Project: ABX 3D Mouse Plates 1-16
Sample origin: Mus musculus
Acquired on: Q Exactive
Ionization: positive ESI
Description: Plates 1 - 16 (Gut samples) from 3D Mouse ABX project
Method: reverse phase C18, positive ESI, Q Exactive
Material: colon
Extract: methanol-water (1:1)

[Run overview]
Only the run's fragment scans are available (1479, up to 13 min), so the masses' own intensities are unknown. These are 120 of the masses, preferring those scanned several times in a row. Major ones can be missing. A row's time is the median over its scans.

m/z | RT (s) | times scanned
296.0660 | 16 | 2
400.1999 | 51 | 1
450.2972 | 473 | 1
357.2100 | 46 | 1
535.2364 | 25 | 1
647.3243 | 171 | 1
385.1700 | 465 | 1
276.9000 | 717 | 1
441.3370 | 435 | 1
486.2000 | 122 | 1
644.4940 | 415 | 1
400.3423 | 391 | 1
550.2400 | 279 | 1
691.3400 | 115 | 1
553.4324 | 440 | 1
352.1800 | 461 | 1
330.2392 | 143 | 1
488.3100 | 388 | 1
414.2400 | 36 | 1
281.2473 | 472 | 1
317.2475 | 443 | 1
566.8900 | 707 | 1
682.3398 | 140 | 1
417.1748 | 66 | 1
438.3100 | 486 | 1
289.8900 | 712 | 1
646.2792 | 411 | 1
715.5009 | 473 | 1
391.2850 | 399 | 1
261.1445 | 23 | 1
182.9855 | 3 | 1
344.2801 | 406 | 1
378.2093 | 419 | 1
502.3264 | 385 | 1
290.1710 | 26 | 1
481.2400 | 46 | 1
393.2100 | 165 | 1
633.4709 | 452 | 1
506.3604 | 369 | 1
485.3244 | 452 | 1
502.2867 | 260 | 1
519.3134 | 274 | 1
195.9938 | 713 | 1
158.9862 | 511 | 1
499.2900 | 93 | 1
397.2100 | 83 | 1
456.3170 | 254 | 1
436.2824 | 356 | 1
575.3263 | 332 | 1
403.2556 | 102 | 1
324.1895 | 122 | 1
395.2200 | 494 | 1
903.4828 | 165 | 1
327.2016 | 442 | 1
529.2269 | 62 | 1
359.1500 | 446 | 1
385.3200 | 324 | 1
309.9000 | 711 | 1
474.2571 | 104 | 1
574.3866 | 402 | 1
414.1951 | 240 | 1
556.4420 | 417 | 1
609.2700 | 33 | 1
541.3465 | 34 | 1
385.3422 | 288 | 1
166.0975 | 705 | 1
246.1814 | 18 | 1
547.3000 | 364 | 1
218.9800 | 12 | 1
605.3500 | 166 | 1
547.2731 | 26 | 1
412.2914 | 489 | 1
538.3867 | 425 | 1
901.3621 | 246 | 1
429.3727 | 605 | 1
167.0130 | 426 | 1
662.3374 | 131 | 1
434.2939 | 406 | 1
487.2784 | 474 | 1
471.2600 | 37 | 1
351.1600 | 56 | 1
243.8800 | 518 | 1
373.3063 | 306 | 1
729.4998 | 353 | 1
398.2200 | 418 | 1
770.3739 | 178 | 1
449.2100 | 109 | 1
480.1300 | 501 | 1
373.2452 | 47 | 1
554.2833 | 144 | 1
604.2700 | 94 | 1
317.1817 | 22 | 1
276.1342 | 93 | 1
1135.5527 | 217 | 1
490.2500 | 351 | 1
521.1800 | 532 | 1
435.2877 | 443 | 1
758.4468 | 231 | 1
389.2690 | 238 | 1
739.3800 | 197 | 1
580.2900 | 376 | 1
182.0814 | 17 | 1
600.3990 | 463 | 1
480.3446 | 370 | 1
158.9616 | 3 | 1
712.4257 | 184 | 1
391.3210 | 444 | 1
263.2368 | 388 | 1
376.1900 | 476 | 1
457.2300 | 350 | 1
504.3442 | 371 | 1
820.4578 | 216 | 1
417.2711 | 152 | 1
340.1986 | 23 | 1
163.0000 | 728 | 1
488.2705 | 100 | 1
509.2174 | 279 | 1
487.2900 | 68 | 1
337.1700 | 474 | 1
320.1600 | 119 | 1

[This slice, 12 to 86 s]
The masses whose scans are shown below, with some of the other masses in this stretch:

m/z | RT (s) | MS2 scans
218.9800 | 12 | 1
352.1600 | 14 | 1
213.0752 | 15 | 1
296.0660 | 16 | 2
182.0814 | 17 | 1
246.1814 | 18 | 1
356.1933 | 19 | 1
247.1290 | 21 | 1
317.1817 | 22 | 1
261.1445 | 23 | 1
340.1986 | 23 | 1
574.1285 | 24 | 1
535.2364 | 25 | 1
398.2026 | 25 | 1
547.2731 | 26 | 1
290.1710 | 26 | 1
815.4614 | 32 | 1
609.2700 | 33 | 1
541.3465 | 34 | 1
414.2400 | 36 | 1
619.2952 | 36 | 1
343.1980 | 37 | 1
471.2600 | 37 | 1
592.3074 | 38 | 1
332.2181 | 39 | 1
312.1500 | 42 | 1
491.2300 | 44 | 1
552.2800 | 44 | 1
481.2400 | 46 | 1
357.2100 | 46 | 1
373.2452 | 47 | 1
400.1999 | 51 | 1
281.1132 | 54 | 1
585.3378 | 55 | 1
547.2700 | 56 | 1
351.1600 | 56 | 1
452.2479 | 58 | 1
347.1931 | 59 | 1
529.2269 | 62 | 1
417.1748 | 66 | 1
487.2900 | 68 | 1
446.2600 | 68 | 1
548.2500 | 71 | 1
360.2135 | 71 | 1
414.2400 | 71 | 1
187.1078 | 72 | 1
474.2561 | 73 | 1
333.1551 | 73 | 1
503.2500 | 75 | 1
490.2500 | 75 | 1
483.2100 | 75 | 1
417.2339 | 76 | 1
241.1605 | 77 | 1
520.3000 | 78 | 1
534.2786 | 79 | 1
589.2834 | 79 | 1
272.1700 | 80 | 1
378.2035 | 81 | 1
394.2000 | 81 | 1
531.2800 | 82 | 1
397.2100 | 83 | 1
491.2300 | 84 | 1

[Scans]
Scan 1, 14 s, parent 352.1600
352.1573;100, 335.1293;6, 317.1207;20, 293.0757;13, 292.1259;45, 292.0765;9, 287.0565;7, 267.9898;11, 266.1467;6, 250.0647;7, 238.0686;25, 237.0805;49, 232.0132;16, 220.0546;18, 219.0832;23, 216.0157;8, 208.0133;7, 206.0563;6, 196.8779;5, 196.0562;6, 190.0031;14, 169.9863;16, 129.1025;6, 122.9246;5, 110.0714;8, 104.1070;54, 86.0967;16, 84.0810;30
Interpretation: Small ions: 129.1025 C6H13N2O+, 110.0714 C5H8N3+, 104.1070 C5H14NO+, 86.0967 C5H12N+, 84.0810 C5H10N+. Often a marker: 104.1070 (choline), 86.0967 (leucine or isoleucine immonium), 84.0810 (lysine or pipecolate immonium); isomers are possible.

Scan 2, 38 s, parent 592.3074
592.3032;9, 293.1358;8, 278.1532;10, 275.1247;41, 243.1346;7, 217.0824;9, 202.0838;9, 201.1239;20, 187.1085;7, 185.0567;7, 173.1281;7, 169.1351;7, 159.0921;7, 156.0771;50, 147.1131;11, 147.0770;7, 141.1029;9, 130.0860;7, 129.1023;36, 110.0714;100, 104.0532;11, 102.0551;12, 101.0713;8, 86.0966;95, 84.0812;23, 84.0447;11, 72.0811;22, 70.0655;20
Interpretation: C25H43N7NaO8+; most likely C25H43N7O8 as [M+Na]+. No structure assigned. This ion alone may not settle the call.
Fragment ions: 592.3032 = C25H43N7NaO8+ precursor; 217.0824 = C8H13N2O5+; 201.1239 = C9H17N2O3+; 187.1085 = C8H15N2O3+; 173.1281 = C8H17N2O2+; 159.0921 = C10H11N2+; 156.0771 = C6H10N3O2+; 147.1131 = C6H15N2O2+; 147.0770 = C5H11N2O3+; 141.1029 = C7H13N2O+; 130.0860 = C6H12NO2+; 129.1023 = C6H13N2O+; 110.0714 = C5H8N3+; 102.0551 = C4H8NO2+; 101.0713 = C4H9N2O+; 86.0966 = C5H12N+; 84.0812 = C5H10N+; 84.0447 = C4H6NO+; 72.0811 = C4H10N+; 70.0655 = C4H8N+

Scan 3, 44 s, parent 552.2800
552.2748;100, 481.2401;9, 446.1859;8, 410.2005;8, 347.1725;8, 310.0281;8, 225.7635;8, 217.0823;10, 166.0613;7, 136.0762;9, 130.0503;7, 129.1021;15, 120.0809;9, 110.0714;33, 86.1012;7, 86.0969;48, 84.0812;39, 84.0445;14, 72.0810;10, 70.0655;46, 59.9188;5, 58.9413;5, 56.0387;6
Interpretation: Small ions: 136.0762 C8H10NO+, 130.0503 C5H8NO3+, 120.0809 C8H10N+, 110.0714 C5H8N3+, 86.0969 C5H12N+, 84.0812 C5H10N+, 84.0445 C4H6NO+, 72.0810 C4H10N+, 70.0655 C4H8N+. Often a marker: 136.0762 (tyrosine immonium), 120.0809 (phenylalanine immonium), 110.0714 (histidine immonium); isomers are possible.

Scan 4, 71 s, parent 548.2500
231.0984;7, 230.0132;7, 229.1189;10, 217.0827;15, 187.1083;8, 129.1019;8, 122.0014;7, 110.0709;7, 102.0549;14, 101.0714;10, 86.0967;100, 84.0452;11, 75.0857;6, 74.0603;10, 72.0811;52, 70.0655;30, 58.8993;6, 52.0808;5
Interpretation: Small ions: 110.0709 C5H8N3+, 102.0549 C4H8NO2+, 101.0714 C4H9N2O+, 86.0967 C5H12N+, 84.0452 C4H6NO+, 74.0603 C3H8NO+, 72.0811 C4H10N+, 70.0655 C4H8N+. Often a marker: 86.0967 (leucine or isoleucine immonium), 70.0655 (proline immonium); isomers are possible.

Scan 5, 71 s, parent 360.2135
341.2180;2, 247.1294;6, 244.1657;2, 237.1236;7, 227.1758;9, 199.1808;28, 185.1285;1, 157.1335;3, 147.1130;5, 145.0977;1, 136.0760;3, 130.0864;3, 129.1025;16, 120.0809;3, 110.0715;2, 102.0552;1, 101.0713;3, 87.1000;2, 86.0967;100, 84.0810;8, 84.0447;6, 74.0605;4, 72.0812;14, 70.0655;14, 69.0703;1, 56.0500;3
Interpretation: C16H30N3O6+; most likely C16H29N3O6 as [M+H]+. No structure assigned.
Fragment ions: 247.1294 = C10H19N2O5+; 227.1758 = C12H23N2O2+; 199.1808 = C11H23N2O+; 147.1130 = C6H15N2O2+; 129.1025 = C6H13N2O+; 86.0967 = C5H12N+; 84.0810 = C5H10N+; 84.0447 = C4H6NO+; 74.0605 = C3H8NO+; 72.0812 = C4H10N+; 70.0655 = C4H8N+
Possible structures for C16H29N3O6 [M+H]+ (probability): Ile-Ile-Asp, CCC(C)C(N)C(=O)NC(C(=O)NC(CC(=O)O)C(=O)O)C(C)CC (11%); Ile-Leu-Asp, CCC(C)C(N)C(=O)NC(CC(C)C)C(=O)NC(CC(=O)O)C(=O)O (9%); Leu-Ile-Asp, CCC(C)C(NC(=O)C(N)CC(C)C)C(=O)NC(CC(=O)O)C(=O)O (8%); Leu-Leu-Asp, CC(C)CC(N)C(=O)NC(CC(C)C)C(=O)NC(CC(=O)O)C(=O)O (6%); none of these (66%)

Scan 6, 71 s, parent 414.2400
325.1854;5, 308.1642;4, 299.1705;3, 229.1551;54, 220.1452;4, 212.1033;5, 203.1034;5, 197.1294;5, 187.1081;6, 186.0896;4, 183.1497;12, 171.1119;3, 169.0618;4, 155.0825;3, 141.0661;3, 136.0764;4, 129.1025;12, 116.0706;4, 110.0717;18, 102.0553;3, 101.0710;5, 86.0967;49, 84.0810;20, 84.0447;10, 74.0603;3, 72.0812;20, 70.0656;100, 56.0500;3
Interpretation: Small ions: 129.1025 C6H13N2O+, 110.0717 C5H8N3+, 101.0710 C4H9N2O+, 86.0967 C5H12N+, 84.0810 C5H10N+, 84.0447 C4H6NO+, 72.0812 C4H10N+, 70.0656 C4H8N+. Often a marker: 110.0717 (histidine immonium), 86.0967 (leucine or isoleucine immonium), 84.0810 (lysine or pipecolate immonium); isomers are possible. Candidate ion formulas, none certain: C23H32N3O4+ 0.10.

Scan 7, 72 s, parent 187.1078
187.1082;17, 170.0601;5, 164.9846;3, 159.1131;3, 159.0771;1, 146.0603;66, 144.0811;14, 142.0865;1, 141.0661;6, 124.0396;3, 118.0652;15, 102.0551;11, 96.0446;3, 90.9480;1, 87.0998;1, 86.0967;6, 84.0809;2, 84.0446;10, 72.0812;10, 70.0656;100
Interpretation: [M+H]+ of C8H14N2O3; a weak lead is H-pro-ala-oh, CC(NC(=O)C1CCCN1)C(=O)O or something close to it. Class: Carboxylic acids and derivatives.
Fragment ions: 187.1082 = C8H15N2O3+ precursor; 141.0661 = C6H9N2O2+; 102.0551 = C4H8NO2+; 86.0967 = C5H12N+; 84.0446 = C4H6NO+; 72.0812 = C4H10N+; 70.0656 = C4H8N+

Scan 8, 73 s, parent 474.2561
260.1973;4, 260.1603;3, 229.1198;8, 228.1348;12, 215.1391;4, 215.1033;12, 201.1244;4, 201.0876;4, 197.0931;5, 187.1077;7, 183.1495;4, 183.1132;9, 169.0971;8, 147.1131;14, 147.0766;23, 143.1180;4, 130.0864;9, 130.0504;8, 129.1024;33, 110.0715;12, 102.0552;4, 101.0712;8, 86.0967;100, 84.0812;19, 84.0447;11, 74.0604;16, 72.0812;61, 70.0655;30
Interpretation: Best ion formula, uncertain: C20H36N5O8+.
Fragment ions: 228.1348 = C10H18N3O3+; 215.1033 = C9H15N2O4+; 201.1244 = C9H17N2O3+; 201.0876 = C8H13N2O4+; 197.0931 = C9H13N2O3+; 187.1077 = C8H15N2O3+; 183.1132 = C9H15N2O2+; 169.0971 = C8H13N2O2+; 147.1131 = C6H15N2O2+; 147.0766 = C5H11N2O3+; 143.1180 = C7H15N2O+; 130.0864 = C6H12NO2+; 130.0504 = C5H8NO3+; 129.1024 = C6H13N2O+; 110.0715 = C5H8N3+; 102.0552 = C4H8NO2+; 101.0712 = C4H9N2O+; 86.0967 = C5H12N+; 84.0812 = C5H10N+; 84.0447 = C4H6NO+; 74.0604 = C3H8NO+; 72.0812 = C4H10N+; 70.0655 = C4H8N+

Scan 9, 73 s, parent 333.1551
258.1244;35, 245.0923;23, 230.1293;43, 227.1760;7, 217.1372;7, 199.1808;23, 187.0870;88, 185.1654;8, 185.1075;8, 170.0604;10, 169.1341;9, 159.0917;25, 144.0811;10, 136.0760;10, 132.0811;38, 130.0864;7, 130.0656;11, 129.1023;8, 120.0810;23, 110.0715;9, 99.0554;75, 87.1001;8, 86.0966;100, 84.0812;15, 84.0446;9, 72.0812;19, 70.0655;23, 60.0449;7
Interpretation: Likely CC(N)C(=O)NC(Cc1c[nH]c2ccccc12)C(=O)NCC(=O)O or a close isomer (C16H20N4O4, [M+H]+). Class: Polypeptides.
Fragment ions: 258.1244 = C14H16N3O2+; 245.0923 = C13H13N2O3+; 230.1293 = C13H16N3O+; 187.0870 = C11H11N2O+; 185.1075 = C12H13N2+; 170.0604 = C11H8NO+; 169.1341 = C9H17N2O+; 159.0917 = C10H11N2+; 144.0811 = C10H10N+; 136.0760 = C8H10NO+; 132.0811 = C9H10N+; 130.0864 = C6H12NO2+; 130.0656 = C9H8N+; 129.1023 = C6H13N2O+; 120.0810 = C8H10N+; 110.0715 = C5H8N3+; 99.0554 = C4H7N2O+; 86.0966 = C5H12N+; 84.0812 = C5H10N+; 84.0446 = C4H6NO+; 72.0812 = C4H10N+; 70.0655 = C4H8N+; 60.0449 = C2H6NO+

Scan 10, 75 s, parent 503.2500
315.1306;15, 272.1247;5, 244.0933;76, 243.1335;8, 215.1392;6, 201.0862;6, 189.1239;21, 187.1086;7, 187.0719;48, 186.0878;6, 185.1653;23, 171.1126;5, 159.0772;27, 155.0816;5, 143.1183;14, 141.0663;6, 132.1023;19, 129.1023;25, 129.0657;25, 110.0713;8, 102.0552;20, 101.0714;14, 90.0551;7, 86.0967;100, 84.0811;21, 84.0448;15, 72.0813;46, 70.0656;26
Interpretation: Small ions: 159.0772 C6H11N2O3+, 155.0816 C7H11N2O2+, 143.1183 C7H15N2O+, 141.0663 C6H9N2O2+, 132.1023 C6H14NO2+, 129.1023 C6H13N2O+, 129.0657 C5H9N2O2+, 110.0713 C5H8N3+, 102.0552 C4H8NO2+, 101.0714 C4H9N2O+, 90.0551 C3H8NO2+, 86.0967 C5H12N+, 84.0811 C5H10N+, 84.0448 C4H6NO+, 72.0813 C4H10N+, 70.0656 C4H8N+. Often a marker: 86.0967 (leucine or isoleucine immonium), 84.0811 (lysine or pipecolate immonium), 84.0448 (glutamate or glutamine fragment); isomers are possible. Candidate ion formulas, none certain: C25H35N4O7+ 0.15.

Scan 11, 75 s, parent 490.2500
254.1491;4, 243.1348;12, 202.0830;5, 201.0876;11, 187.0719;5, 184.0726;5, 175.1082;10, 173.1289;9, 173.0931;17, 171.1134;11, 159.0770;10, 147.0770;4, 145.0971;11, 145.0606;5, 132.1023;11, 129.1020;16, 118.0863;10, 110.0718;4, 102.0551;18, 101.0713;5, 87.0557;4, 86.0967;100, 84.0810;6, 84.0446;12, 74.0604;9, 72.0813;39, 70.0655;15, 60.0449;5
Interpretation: Best ion formula, uncertain: C20H36N5O9+. This ion alone may not settle the call.
Fragment ions: 243.1348 = C11H19N2O4+; 202.0830 = C7H12N3O4+; 201.0876 = C8H13N2O4+; 187.0719 = C7H11N2O4+; 175.1082 = C7H15N2O3+; 173.1289 = C8H17N2O2+; 173.0931 = C7H13N2O3+; 171.1134 = C8H15N2O2+; 159.0770 = C6H11N2O3+; 147.0770 = C5H11N2O3+; 145.0971 = C6H13N2O2+; 145.0606 = C5H9N2O3+; 132.1023 = C6H14NO2+; 129.1020 = C6H13N2O+; 118.0863 = C5H12NO2+; 110.0718 = C5H8N3+; 102.0551 = C4H8NO2+; 101.0713 = C4H9N2O+; 86.0967 = C5H12N+; 84.0810 = C5H10N+; 84.0446 = C4H6NO+; 74.0604 = C3H8NO+; 72.0813 = C4H10N+; 70.0655 = C4H8N+; 60.0449 = C2H6NO+

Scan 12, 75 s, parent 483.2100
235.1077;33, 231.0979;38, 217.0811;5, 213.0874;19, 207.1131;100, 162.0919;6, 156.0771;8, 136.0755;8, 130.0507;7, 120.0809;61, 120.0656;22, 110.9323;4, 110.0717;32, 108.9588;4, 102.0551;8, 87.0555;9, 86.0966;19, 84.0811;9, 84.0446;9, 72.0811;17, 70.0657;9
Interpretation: Best ion formula, uncertain: C21H31N4O9+.
Fragment ions: 235.1077 = C12H15N2O3+; 231.0979 = C9H15N2O5+; 213.0874 = C9H13N2O4+; 207.1131 = C11H15N2O2+; 162.0919 = C10H12NO+; 156.0771 = C6H10N3O2+; 136.0755 = C8H10NO+; 130.0507 = C5H8NO3+; 120.0809 = C8H10N+; 120.0656 = C4H10NO3+; 110.0717 = C5H8N3+; 102.0551 = C4H8NO2+; 87.0555 = C3H7N2O+; 86.0966 = C5H12N+; 84.0811 = C5H10N+; 84.0446 = C4H6NO+; 72.0811 = C4H10N+; 70.0657 = C4H8N+

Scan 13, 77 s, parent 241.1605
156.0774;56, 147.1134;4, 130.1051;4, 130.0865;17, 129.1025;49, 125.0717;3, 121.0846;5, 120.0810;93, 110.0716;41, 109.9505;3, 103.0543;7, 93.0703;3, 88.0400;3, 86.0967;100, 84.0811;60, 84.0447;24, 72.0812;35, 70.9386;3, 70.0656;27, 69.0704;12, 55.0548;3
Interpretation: Small ions: 103.0543 C8H7+, 69.0704 C5H9+.

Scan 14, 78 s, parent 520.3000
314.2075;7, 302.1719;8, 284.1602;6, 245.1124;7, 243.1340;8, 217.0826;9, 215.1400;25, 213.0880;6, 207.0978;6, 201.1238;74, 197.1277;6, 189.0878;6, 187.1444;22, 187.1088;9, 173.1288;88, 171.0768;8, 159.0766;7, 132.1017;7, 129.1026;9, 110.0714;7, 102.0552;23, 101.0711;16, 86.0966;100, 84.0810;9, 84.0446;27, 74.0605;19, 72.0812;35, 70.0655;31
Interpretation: C22H42N5O9+; most likely C22H41N5O9 as [M+H]+. No structure assigned.
Fragment ions: 314.2075 = C15H28N3O4+; 302.1719 = C13H24N3O5+; 284.1602 = C13H22N3O4+; 243.1340 = C11H19N2O4+; 217.0826 = C8H13N2O5+; 215.1400 = C10H19N2O3+; 213.0880 = C9H13N2O4+; 207.0978 = C7H15N2O5+; 201.1238 = C9H17N2O3+; 189.0878 = C7H13N2O4+; 187.1444 = C9H19N2O2+; 187.1088 = C8H15N2O3+; 173.1288 = C8H17N2O2+; 171.0768 = C7H11N2O3+; 159.0766 = C6H11N2O3+; 132.1017 = C6H14NO2+; 129.1026 = C6H13N2O+; 110.0714 = C5H8N3+; 102.0552 = C4H8NO2+; 101.0711 = C4H9N2O+; 86.0966 = C5H12N+; 84.0810 = C5H10N+; 84.0446 = C4H6NO+; 74.0605 = C3H8NO+; 72.0812 = C4H10N+; 70.0655 = C4H8N+

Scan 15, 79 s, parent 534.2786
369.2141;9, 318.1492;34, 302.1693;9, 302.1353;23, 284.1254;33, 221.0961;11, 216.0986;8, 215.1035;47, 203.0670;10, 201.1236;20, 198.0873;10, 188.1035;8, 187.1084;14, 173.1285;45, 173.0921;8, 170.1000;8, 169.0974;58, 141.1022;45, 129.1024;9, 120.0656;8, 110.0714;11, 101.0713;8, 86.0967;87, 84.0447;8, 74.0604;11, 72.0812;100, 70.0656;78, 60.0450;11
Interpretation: Small ions: 173.0921 C7H13N2O3+, 169.0974 C8H13N2O2+, 141.1022 C7H13N2O+, 129.1024 C6H13N2O+, 120.0656 C4H10NO3+, 110.0714 C5H8N3+, 101.0713 C4H9N2O+, 86.0967 C5H12N+, 84.0447 C4H6NO+, 74.0604 C3H8NO+, 72.0812 C4H10N+, 70.0656 C4H8N+, 60.0450 C2H6NO+. Often a marker: 86.0967 (leucine or isoleucine immonium), 70.0656 (proline immonium); isomers are possible.

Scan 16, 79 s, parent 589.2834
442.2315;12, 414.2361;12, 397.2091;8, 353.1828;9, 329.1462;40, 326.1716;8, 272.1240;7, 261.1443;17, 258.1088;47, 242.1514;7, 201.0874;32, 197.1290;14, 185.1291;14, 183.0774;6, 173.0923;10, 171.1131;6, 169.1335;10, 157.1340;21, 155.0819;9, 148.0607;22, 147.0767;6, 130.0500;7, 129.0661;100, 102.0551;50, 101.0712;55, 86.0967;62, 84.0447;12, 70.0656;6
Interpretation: C24H41N6O11+; most likely C24H40N6O11 as [M+H]+. No structure assigned. Class: Carboxylic acids and derivatives.
Fragment ions: 414.2361 = C18H32N5O6+; 353.1828 = C16H25N4O5+; 329.1462 = C13H21N4O6+; 326.1716 = C15H24N3O5+; 272.1240 = C11H18N3O5+; 261.1443 = C11H21N2O5+; 258.1088 = C10H16N3O5+; 201.0874 = C8H13N2O4+; 197.1290 = C10H17N2O2+; 185.1291 = C9H17N2O2+; 183.0774 = C8H11N2O3+; 173.0923 = C7H13N2O3+; 171.1131 = C8H15N2O2+; 169.1335 = C9H17N2O+; 157.1340 = C8H17N2O+; 155.0819 = C7H11N2O2+; 148.0607 = C5H10NO4+; 147.0767 = C5H11N2O3+; 130.0500 = C5H8NO3+; 129.0661 = C5H9N2O2+; 102.0551 = C4H8NO2+; 101.0712 = C4H9N2O+; 86.0967 = C5H12N+; 84.0447 = C4H6NO+; 70.0656 = C4H8N+

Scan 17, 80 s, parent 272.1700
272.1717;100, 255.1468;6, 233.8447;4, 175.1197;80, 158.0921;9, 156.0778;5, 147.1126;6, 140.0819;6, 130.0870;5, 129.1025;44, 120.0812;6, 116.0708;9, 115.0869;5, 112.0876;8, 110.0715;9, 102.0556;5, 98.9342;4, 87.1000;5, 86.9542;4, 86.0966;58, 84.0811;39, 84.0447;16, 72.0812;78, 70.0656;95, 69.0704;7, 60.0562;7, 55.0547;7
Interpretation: Small ions: 158.0921 C6H12N3O2+, 147.1126 C6H15N2O2+, 140.0819 C6H10N3O+, 129.1025 C6H13N2O+, 116.0708 C5H10NO2+, 115.0869 C5H11N2O+, 110.0715 C5H8N3+, 102.0556 C4H8NO2+, 86.0966 C5H12N+, 84.0811 C5H10N+, 84.0447 C4H6NO+, 72.0812 C4H10N+, 70.0656 C4H8N+, 69.0704 C5H9+, 55.0547 C4H7+. Often a marker: 86.0966 (leucine or isoleucine immonium), 84.0811 (lysine or pipecolate immonium), 84.0447 (glutamate or glutamine fragment); isomers are possible.

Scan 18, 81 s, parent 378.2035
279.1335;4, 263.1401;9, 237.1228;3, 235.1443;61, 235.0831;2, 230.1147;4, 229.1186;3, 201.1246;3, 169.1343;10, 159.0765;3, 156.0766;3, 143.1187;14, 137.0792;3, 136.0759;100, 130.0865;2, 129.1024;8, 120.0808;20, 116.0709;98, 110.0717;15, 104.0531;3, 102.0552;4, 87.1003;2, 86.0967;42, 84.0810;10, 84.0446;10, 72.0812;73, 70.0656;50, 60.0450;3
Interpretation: C19H28N3O5+; most likely C19H27N3O5 as [M+H]+. No structure assigned. Class: Carboxylic acids and derivatives.
Fragment ions: 279.1335 = C14H19N2O4+; 263.1401 = C14H19N2O3+; 235.1443 = C13H19N2O2+; 169.1343 = C9H17N2O+; 143.1187 = C7H15N2O+; 136.0759 = C8H10NO+; 129.1024 = C6H13N2O+; 120.0808 = C8H10N+; 116.0709 = C5H10NO2+; 110.0717 = C5H8N3+; 86.0967 = C5H12N+; 84.0810 = C5H10N+; 84.0446 = C4H6NO+; 72.0812 = C4H10N+; 70.0656 = C4H8N+
Possible structures for C19H27N3O5 [M+H]+ (probability): Val-Tyr-Pro, CC(C)C(N)C(=O)NC(Cc1ccc(O)cc1)C(=O)N1CCCC1C(=O)O (27%); Tyr-Val-Pro, CC(C)C(NC(=O)C(N)Cc1ccc(O)cc1)C(=O)N1CCCC1C(=O)O (20%); none of these (53%)

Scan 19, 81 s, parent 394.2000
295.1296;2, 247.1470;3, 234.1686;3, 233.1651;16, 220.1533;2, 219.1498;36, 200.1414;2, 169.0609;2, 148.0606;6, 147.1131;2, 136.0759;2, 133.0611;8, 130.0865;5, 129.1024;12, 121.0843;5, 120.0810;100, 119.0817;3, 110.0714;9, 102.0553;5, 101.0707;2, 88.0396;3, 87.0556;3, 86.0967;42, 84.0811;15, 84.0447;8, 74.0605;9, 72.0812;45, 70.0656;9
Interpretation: Small ions: 130.0865 C6H12NO2+, 129.1024 C6H13N2O+, 120.0810 C8H10N+, 110.0714 C5H8N3+, 102.0553 C4H8NO2+, 86.0967 C5H12N+, 84.0811 C5H10N+, 84.0447 C4H6NO+, 74.0605 C3H8NO+, 72.0812 C4H10N+, 70.0656 C4H8N+. Often a marker: 120.0810 (phenylalanine immonium), 86.0967 (leucine or isoleucine immonium); isomers are possible. Candidate ion formulas, none certain: C16H32N3O6S+ 0.18.

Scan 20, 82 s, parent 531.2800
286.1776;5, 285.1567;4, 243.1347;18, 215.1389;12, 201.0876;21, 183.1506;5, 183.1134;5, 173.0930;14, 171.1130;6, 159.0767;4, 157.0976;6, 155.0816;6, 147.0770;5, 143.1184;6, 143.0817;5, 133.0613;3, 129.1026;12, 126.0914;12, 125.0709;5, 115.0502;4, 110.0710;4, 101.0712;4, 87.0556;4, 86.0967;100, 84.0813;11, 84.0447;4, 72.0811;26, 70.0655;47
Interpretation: Small ions: 171.1130 C8H15N2O2+, 157.0976 C7H13N2O2+, 155.0816 C7H11N2O2+, 143.1184 C7H15N2O+, 129.1026 C6H13N2O+, 126.0914 C7H12NO+, 86.0967 C5H12N+, 84.0813 C5H10N+, 72.0811 C4H10N+, 70.0655 C4H8N+. Often a marker: 86.0967 (leucine or isoleucine immonium), 70.0655 (proline immonium); isomers are possible.

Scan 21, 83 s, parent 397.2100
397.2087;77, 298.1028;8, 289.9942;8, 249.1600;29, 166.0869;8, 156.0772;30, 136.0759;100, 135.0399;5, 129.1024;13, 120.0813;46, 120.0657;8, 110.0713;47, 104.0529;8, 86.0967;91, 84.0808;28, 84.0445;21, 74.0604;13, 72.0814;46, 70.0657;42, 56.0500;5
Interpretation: Best ion formula, uncertain: C18H29N4O6+. This ion alone may not settle the call.
Fragment ions: 397.2087 = C18H29N4O6+ precursor; 298.1028 = C12H16N3O6+; 249.1600 = C14H21N2O2+; 166.0869 = C9H12NO2+; 156.0772 = C6H10N3O2+; 136.0759 = C8H10NO+; 135.0399 = C3H7N2O4+; 129.1024 = C6H13N2O+; 120.0813 = C8H10N+; 120.0657 = C4H10NO3+; 110.0713 = C5H8N3+; 86.0967 = C5H12N+; 84.0808 = C5H10N+; 84.0445 = C4H6NO+; 74.0604 = C3H8NO+; 72.0814 = C4H10N+; 70.0657 = C4H8N+; 56.0500 = C3H6N+

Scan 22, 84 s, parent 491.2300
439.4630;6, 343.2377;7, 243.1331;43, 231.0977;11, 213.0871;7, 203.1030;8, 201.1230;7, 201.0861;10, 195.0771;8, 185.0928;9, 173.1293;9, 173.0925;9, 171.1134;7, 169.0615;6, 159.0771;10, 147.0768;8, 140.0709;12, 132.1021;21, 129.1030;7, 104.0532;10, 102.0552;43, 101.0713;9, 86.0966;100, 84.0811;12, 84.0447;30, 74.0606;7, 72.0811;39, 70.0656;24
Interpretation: Best ion formula, uncertain: C19H35N6O7S+. The call may need more than this one scan.
Fragment ions: 243.1331 = C9H17N5O3+•; 231.0977 = C9H15N2O5+; 213.0871 = C9H13N2O4+; 203.1030 = C8H15N2O4+; 201.1230 = C9H17N2O3+; 201.0861 = C6H11N5O3+•; 195.0771 = C9H11N2O3+; 185.0928 = C8H13N2O3+; 173.1293 = C8H17N2O2+; 173.0925 = C7H13N2O3+; 171.1134 = C8H15N2O2+; 169.0615 = C7H9N2O3+; 159.0771 = C6H11N2O3+; 147.0768 = C5H11N2O3+; 140.0709 = C7H10NO2+; 132.1021 = C6H14NO2+; 129.1030 = C6H13N2O+; 104.0532 = C4H10NS+; 102.0552 = C4H8NO2+; 101.0713 = C4H9N2O+; 86.0966 = C5H12N+; 84.0811 = C5H10N+; 84.0447 = C4H6NO+; 74.0606 = C3H8NO+; 72.0811 = C4H10N+; 70.0656 = C4H8N+
Possible structures for C19H34N6O7S [M+H]+ (probability): CSCCC(NC(=O)CNC(=O)C(N)C(C)C)C(=O)NCC(=O)NC(CCC(N)=O)C(=O)O (7%); CSCCC(NC(=O)C(NC(=O)CN)C(C)C)C(=O)NCC(=O)NC(CCC(N)=O)C(=O)O (in silico) (4%); none of these (89%)

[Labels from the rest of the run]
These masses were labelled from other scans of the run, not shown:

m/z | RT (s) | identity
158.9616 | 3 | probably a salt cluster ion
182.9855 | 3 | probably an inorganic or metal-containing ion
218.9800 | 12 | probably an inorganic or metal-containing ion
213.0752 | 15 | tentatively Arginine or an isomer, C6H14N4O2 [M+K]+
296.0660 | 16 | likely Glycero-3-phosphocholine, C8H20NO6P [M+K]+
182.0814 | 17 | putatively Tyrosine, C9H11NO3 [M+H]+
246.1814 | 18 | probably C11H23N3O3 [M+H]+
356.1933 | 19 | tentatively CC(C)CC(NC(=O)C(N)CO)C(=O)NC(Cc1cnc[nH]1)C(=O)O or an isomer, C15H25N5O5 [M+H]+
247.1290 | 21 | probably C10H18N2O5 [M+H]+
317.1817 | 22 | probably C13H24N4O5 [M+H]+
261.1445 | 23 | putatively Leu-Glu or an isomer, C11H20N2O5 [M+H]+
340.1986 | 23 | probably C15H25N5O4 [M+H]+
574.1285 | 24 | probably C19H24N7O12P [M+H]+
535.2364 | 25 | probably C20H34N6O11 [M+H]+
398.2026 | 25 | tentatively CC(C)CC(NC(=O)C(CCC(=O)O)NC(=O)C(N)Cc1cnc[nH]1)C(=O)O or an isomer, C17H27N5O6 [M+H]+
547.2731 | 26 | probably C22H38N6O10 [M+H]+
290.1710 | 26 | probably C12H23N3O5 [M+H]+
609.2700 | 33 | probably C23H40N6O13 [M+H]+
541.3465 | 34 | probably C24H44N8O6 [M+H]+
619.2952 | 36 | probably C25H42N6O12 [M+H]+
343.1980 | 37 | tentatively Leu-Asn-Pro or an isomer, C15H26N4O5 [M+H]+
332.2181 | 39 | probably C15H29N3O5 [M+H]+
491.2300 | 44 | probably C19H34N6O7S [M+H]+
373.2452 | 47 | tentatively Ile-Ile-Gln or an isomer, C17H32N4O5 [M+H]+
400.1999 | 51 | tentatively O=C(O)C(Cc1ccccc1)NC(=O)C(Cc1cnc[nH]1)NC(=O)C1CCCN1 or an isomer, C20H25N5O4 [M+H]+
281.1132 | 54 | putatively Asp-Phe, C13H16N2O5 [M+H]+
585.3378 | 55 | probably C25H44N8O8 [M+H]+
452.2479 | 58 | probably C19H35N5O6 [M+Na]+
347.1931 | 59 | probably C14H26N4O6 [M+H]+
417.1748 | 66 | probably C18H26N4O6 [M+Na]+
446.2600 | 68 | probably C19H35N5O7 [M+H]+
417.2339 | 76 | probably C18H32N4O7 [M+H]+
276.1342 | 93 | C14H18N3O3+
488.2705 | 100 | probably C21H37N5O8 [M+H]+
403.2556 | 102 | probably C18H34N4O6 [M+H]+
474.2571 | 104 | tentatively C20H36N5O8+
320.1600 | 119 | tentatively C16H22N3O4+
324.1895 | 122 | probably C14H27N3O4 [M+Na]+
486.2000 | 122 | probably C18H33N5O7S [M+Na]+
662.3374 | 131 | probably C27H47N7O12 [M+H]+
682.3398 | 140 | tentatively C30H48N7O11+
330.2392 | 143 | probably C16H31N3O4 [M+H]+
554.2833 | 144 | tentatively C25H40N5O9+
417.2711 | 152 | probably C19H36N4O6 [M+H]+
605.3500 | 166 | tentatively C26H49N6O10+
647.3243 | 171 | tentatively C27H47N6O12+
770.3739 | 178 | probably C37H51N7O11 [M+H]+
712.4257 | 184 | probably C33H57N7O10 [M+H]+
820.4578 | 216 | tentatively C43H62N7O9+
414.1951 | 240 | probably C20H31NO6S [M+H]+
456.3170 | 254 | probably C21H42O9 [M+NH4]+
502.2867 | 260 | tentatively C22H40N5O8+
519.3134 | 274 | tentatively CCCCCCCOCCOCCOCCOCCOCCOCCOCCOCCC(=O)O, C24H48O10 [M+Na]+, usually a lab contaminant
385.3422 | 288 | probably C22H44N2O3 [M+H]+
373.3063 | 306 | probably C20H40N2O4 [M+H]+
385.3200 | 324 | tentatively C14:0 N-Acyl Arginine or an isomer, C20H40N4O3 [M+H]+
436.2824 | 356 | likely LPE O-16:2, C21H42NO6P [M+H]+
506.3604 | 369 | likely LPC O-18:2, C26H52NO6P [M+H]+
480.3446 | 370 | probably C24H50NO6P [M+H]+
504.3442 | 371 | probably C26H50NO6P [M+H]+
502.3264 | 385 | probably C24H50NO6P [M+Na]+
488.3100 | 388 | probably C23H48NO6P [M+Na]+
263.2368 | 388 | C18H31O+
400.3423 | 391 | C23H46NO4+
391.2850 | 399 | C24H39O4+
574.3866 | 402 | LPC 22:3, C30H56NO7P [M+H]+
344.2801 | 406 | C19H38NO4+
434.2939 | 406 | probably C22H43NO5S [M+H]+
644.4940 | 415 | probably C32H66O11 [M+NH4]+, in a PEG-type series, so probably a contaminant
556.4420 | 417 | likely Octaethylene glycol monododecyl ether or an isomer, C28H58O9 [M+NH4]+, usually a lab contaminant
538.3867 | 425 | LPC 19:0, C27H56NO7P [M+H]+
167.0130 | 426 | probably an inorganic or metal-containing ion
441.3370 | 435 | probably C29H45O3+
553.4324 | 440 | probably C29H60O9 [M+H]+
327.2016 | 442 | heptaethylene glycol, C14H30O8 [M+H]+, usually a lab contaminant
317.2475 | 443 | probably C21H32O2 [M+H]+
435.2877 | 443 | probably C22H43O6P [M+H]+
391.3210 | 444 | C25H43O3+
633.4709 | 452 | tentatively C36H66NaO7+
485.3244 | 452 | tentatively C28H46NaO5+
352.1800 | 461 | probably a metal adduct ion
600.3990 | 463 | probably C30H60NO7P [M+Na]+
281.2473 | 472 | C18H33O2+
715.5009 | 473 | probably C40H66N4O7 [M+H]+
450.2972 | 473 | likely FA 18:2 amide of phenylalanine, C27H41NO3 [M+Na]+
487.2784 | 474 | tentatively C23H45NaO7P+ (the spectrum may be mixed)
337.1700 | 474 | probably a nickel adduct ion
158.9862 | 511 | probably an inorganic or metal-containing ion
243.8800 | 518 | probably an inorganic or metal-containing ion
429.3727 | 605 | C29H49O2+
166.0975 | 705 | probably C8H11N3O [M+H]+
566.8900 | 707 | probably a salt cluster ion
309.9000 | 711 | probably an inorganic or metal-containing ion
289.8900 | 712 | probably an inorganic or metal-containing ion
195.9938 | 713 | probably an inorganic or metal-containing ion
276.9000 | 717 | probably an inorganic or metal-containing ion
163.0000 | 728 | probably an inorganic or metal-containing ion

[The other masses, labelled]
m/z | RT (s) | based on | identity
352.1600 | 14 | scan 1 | unassigned
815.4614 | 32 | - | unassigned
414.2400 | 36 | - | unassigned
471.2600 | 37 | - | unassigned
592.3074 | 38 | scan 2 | probably C25H43N7O8 [M+Na]+
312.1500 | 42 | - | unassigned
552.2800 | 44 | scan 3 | unassigned
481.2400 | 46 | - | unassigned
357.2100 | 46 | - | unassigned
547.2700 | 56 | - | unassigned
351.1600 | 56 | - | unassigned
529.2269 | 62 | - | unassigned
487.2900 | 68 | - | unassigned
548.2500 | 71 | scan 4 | unassigned
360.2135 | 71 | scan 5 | probably C16H29N3O6 [M+H]+
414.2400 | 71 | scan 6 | unassigned
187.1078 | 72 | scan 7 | tentatively H-pro-ala-oh or an isomer, C8H14N2O3 [M+H]+
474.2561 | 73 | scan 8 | tentatively C20H36N5O8+
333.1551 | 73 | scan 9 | likely CC(N)C(=O)NC(Cc1c[nH]c2ccccc12)C(=O)NCC(=O)O or an isomer, C16H20N4O4 [M+H]+
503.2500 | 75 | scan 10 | unassigned
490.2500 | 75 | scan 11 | tentatively C20H36N5O9+
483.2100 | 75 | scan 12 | tentatively C21H31N4O9+
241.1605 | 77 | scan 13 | unassigned
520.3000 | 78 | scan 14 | probably C22H41N5O9 [M+H]+
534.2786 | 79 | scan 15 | unassigned
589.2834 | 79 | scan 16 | probably C24H40N6O11 [M+H]+
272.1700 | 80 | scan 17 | unassigned
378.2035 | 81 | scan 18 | probably C19H27N3O5 [M+H]+
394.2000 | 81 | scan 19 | unassigned
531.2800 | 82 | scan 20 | unassigned
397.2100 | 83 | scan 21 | tentatively C18H29N4O6+
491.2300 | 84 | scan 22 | tentatively C19H35N6O7S+
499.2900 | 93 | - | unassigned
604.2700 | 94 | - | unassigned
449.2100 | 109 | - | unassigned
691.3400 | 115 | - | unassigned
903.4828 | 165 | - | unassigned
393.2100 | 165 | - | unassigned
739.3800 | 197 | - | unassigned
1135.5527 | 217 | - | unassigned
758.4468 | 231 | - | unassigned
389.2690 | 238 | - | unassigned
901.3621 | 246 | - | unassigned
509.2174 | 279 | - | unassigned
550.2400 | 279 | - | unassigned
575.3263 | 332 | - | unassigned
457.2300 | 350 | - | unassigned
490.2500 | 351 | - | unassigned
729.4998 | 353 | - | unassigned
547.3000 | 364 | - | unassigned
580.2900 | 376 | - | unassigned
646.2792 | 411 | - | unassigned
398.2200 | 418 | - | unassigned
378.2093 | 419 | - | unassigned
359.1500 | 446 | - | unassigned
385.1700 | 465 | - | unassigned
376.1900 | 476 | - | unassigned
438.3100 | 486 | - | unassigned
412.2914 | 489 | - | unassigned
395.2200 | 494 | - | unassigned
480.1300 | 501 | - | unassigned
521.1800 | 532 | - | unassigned